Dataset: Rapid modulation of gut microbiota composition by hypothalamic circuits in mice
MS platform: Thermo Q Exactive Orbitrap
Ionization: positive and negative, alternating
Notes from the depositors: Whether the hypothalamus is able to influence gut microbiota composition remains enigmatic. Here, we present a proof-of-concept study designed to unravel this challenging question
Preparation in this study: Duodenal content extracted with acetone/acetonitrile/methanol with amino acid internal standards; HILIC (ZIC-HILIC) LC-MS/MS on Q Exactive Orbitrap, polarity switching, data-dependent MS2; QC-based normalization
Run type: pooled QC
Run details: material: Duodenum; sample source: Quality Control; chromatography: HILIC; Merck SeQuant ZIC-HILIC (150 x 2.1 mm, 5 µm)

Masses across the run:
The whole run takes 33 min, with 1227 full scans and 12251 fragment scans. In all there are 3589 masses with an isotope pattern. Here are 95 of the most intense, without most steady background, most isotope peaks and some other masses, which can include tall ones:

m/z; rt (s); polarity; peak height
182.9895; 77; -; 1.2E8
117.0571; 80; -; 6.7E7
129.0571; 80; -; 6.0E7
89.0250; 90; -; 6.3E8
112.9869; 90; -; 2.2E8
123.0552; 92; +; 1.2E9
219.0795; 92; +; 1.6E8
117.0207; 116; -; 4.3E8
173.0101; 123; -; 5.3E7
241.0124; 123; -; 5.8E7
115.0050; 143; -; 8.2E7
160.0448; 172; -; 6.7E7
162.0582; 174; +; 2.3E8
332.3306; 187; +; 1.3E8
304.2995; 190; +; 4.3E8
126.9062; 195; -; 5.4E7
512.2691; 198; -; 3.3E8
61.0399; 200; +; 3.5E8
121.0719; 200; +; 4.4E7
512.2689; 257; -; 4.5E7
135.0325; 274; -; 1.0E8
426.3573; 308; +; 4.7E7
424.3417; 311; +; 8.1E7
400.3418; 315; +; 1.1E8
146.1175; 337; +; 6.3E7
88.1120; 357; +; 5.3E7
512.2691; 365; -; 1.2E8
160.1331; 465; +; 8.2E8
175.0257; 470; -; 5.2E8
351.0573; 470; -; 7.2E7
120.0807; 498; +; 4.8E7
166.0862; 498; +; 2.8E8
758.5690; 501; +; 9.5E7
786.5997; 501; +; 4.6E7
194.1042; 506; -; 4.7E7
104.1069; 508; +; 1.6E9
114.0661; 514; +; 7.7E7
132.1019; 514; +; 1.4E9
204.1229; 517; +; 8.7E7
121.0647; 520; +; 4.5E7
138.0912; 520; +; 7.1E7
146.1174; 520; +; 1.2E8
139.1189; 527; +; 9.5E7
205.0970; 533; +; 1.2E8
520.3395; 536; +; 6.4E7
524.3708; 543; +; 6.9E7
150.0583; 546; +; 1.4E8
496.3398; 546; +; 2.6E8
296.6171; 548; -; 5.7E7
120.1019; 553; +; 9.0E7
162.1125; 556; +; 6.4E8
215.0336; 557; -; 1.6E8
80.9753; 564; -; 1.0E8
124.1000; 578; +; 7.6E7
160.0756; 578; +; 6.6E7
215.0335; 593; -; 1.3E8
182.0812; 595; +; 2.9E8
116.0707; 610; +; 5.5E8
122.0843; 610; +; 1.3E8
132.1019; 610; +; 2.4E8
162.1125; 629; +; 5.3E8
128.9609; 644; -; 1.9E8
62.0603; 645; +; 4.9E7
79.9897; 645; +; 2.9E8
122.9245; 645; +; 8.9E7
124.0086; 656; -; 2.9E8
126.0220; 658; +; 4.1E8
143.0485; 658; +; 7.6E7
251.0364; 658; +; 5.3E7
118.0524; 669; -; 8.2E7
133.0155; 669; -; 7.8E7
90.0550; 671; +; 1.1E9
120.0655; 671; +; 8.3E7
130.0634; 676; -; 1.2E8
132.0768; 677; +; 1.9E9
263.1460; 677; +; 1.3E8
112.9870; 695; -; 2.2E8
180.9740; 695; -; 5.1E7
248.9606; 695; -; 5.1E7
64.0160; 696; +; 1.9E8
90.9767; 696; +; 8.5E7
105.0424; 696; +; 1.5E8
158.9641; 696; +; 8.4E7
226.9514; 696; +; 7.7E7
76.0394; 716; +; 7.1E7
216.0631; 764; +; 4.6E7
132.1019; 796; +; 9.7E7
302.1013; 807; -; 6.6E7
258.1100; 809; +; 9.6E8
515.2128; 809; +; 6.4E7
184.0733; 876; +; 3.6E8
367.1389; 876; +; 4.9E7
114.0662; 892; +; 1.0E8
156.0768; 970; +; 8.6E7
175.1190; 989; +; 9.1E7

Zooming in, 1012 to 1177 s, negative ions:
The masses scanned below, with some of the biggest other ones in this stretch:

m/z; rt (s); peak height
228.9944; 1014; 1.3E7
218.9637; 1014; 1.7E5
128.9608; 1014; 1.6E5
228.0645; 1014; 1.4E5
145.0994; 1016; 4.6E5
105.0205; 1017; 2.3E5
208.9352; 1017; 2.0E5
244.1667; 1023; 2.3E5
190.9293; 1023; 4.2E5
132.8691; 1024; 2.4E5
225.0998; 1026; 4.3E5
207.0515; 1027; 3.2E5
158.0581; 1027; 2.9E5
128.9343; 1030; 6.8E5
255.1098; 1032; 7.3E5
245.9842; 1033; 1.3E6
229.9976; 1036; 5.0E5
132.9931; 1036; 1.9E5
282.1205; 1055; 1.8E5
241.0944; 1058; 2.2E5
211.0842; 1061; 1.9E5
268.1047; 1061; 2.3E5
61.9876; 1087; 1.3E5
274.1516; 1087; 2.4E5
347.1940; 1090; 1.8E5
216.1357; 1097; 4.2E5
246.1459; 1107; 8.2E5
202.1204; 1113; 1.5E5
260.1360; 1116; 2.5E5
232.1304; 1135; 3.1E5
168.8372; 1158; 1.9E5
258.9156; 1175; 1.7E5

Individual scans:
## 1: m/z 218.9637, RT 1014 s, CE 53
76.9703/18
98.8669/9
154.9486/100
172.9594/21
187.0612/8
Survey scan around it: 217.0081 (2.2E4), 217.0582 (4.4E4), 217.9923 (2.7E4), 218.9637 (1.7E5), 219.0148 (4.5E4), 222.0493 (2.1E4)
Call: Tentative composition C3H7O7S2-. (p = 0.79).
Peaks: 76.9703 = CHO2S-; 154.9486 = C2H3O4S2- (CH2O2 + H2O lost); 172.9594 = C2H5O5S2- (CH2O2 lost)

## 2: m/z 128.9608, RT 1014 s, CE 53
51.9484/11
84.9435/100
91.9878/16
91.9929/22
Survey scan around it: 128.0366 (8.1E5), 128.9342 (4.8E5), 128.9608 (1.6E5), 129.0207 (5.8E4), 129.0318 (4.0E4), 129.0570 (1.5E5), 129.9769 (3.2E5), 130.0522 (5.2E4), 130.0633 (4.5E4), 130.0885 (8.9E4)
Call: Reads as inorganic or metal-containing ion. A better scan would help confirm this. (p = 0.78) The spectrum may be mixed.

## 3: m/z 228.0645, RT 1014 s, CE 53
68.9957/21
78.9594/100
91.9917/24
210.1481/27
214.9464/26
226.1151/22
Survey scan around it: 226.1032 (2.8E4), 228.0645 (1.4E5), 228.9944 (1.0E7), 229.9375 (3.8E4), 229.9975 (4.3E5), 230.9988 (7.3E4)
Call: Candidate ion formulas, none certain: C6H15NO6P-, score 0.08.

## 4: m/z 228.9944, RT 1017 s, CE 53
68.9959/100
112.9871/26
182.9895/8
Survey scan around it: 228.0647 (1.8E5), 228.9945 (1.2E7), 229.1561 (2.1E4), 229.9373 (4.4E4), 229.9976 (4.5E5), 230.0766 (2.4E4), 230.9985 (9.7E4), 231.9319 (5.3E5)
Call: Tentative composition C4H3F6O4-. (p = 0.84).
Peaks: 68.9959 = CF3-; 182.9895 = C3HF6O2- (CH2O2 lost)

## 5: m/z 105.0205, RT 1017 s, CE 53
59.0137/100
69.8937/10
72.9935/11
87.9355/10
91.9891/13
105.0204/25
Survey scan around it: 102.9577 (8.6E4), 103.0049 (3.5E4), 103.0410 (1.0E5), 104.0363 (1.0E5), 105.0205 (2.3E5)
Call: Precursor loses CH4O to 72.9935. Low-mass fragments fit 72.9935 C2HO3-, 59.0137 C2H3O2-.

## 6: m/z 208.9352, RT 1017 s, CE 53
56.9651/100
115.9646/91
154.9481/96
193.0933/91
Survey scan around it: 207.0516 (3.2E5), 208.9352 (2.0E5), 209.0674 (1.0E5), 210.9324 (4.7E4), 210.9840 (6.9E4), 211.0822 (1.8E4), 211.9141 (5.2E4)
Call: Reads as inorganic or metal-containing ion. (p = 0.65)

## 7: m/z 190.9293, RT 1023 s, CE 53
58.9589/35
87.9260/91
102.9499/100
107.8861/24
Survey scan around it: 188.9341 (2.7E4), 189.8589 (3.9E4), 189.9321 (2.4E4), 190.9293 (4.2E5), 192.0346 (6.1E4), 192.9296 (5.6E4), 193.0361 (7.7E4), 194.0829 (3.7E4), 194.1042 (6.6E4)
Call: Reads as inorganic or metal-containing ion. (p = 0.80)

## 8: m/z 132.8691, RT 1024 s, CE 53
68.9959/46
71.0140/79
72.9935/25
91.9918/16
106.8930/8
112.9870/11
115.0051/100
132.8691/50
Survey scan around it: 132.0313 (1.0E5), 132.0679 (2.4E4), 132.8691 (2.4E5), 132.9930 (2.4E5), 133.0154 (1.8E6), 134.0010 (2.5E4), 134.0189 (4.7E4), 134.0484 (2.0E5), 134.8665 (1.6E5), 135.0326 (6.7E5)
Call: No annotation. The spectrum may be mixed.

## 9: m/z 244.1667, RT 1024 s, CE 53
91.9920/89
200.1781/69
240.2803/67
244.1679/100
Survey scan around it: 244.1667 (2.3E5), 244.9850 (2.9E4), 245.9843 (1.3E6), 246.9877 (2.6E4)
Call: Tentative composition C11H22N3O3-. A better scan would help confirm this.

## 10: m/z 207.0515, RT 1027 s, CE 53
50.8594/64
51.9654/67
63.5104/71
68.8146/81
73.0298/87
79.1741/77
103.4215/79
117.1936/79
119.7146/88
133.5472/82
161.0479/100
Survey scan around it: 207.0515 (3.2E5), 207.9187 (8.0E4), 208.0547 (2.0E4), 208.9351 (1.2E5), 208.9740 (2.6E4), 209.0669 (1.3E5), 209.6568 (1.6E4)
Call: Tentative composition C7H11O7-. Some main peaks are unassigned, so the spectrum may be mixed.

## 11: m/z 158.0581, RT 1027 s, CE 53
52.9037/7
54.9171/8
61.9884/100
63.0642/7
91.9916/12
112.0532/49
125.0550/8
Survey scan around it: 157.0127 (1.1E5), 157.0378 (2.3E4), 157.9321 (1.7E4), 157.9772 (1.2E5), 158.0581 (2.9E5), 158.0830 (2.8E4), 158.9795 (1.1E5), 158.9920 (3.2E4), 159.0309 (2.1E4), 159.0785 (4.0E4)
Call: Tentative composition C3H13NO4P-.

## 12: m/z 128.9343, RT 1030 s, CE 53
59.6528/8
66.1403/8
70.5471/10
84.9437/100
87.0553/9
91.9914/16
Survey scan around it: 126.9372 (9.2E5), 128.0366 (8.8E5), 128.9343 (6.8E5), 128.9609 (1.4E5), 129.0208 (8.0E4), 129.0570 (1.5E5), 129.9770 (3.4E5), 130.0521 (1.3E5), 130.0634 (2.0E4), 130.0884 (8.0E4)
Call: Reads as inorganic or metal-containing ion. A better scan would help confirm this. (p = 0.78)

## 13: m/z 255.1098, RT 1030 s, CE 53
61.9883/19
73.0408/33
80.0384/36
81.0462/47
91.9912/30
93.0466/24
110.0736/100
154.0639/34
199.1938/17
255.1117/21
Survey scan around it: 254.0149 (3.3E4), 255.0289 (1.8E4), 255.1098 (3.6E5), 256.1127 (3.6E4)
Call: The ion is C10H15N4O4-. (p = 1.00). Class: Carboxylic acids and derivatives.
Peaks: 73.0408 = C2H5N2O-; 80.0384 = C4H4N2-•; 81.0462 = C4H5N2-; 93.0466 = C5H5N2-; 154.0639 = C8H10O3-•; 255.1117 = precursor

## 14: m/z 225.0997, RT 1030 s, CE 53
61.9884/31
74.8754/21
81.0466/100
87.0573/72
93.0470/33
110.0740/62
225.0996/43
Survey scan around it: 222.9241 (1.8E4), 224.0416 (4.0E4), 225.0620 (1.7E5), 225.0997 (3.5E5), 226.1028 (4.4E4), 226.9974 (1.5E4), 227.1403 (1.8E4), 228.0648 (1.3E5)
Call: Tentative composition C9H13N4O3-. (p = 0.86). Class: Carboxylic acids and derivatives.
Peaks: 81.0466 = C4H5N2-; 87.0573 = C3H7N2O-; 225.0996 = precursor

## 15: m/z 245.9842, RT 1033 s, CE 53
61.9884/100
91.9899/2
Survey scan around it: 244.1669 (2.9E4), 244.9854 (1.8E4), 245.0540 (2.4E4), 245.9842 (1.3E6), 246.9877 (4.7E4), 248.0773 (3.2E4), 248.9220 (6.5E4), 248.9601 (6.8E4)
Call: Candidate ion formulas, none certain: C4H9NO7PS-, score 0.77.

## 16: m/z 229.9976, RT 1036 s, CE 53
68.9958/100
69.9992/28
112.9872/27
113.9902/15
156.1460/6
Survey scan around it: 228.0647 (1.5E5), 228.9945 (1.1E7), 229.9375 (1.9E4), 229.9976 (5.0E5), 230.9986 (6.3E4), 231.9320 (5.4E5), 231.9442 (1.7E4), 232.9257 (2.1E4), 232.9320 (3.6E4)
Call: Tentative composition C4H3F6O4-. The selected precursor is its M+1 isotope peak. (p = 0.66)

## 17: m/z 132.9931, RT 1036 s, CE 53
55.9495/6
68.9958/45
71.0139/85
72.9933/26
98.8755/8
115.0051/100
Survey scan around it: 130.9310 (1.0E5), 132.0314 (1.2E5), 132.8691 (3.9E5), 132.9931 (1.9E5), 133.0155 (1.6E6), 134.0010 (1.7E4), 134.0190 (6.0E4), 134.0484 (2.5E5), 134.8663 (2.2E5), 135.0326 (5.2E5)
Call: Low-mass fragments fit 71.0139 C3H3O2-. The spectrum may be mixed.

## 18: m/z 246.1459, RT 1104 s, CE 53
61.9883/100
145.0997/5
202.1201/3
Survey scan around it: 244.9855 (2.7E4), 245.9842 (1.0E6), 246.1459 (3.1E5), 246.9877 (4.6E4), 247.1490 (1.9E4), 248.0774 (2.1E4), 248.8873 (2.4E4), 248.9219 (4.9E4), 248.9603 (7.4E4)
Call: The ion is C10H20N3O4-. (p = 0.95)

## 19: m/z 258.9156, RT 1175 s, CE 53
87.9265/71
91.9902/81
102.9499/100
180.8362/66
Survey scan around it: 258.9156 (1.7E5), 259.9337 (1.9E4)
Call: Reads as inorganic or metal-containing ion. (p = 0.65)

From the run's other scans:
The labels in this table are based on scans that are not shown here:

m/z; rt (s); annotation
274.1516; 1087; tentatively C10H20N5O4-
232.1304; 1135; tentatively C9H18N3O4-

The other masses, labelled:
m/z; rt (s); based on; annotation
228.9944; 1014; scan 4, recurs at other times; tentatively C4H3F6O4- (perhaps background, or a peak's tail)
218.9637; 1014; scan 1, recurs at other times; tentatively C3H7O7S2- (perhaps background, or a peak's tail)
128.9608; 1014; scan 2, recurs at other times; probably an inorganic or metal-containing ion (perhaps background, or a peak's tail)
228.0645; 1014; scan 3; not assigned
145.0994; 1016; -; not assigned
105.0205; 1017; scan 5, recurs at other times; not assigned (perhaps background, or a peak's tail)
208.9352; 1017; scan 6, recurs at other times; probably an inorganic or metal-containing ion (perhaps background, or a peak's tail)
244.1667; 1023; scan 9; tentatively C11H22N3O3-
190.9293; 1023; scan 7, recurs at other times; probably an inorganic or metal-containing ion (perhaps background, or a peak's tail)
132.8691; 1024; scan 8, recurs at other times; not assigned (perhaps background, or a peak's tail)
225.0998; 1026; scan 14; tentatively C9H13N4O3-
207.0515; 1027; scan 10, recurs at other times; tentatively C7H11O7- (the spectrum may be mixed) (perhaps background, or a peak's tail)
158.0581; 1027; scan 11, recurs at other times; tentatively C3H13NO4P- (perhaps background, or a peak's tail)
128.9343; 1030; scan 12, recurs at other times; probably an inorganic or metal-containing ion (perhaps background, or a peak's tail)
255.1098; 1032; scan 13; C10H15N4O4-
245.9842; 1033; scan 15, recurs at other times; not assigned (perhaps background, or a peak's tail)
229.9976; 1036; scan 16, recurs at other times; perhaps an isotope peak of C4H3F6O4- (perhaps background, or a peak's tail)
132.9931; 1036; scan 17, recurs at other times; not assigned (perhaps background, or a peak's tail)
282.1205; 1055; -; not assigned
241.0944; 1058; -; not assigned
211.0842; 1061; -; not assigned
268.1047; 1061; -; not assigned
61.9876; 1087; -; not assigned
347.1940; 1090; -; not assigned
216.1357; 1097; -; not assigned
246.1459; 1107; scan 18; C10H20N3O4-
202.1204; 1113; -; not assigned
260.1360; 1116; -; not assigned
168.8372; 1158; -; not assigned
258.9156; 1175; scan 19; probably an inorganic or metal-containing ion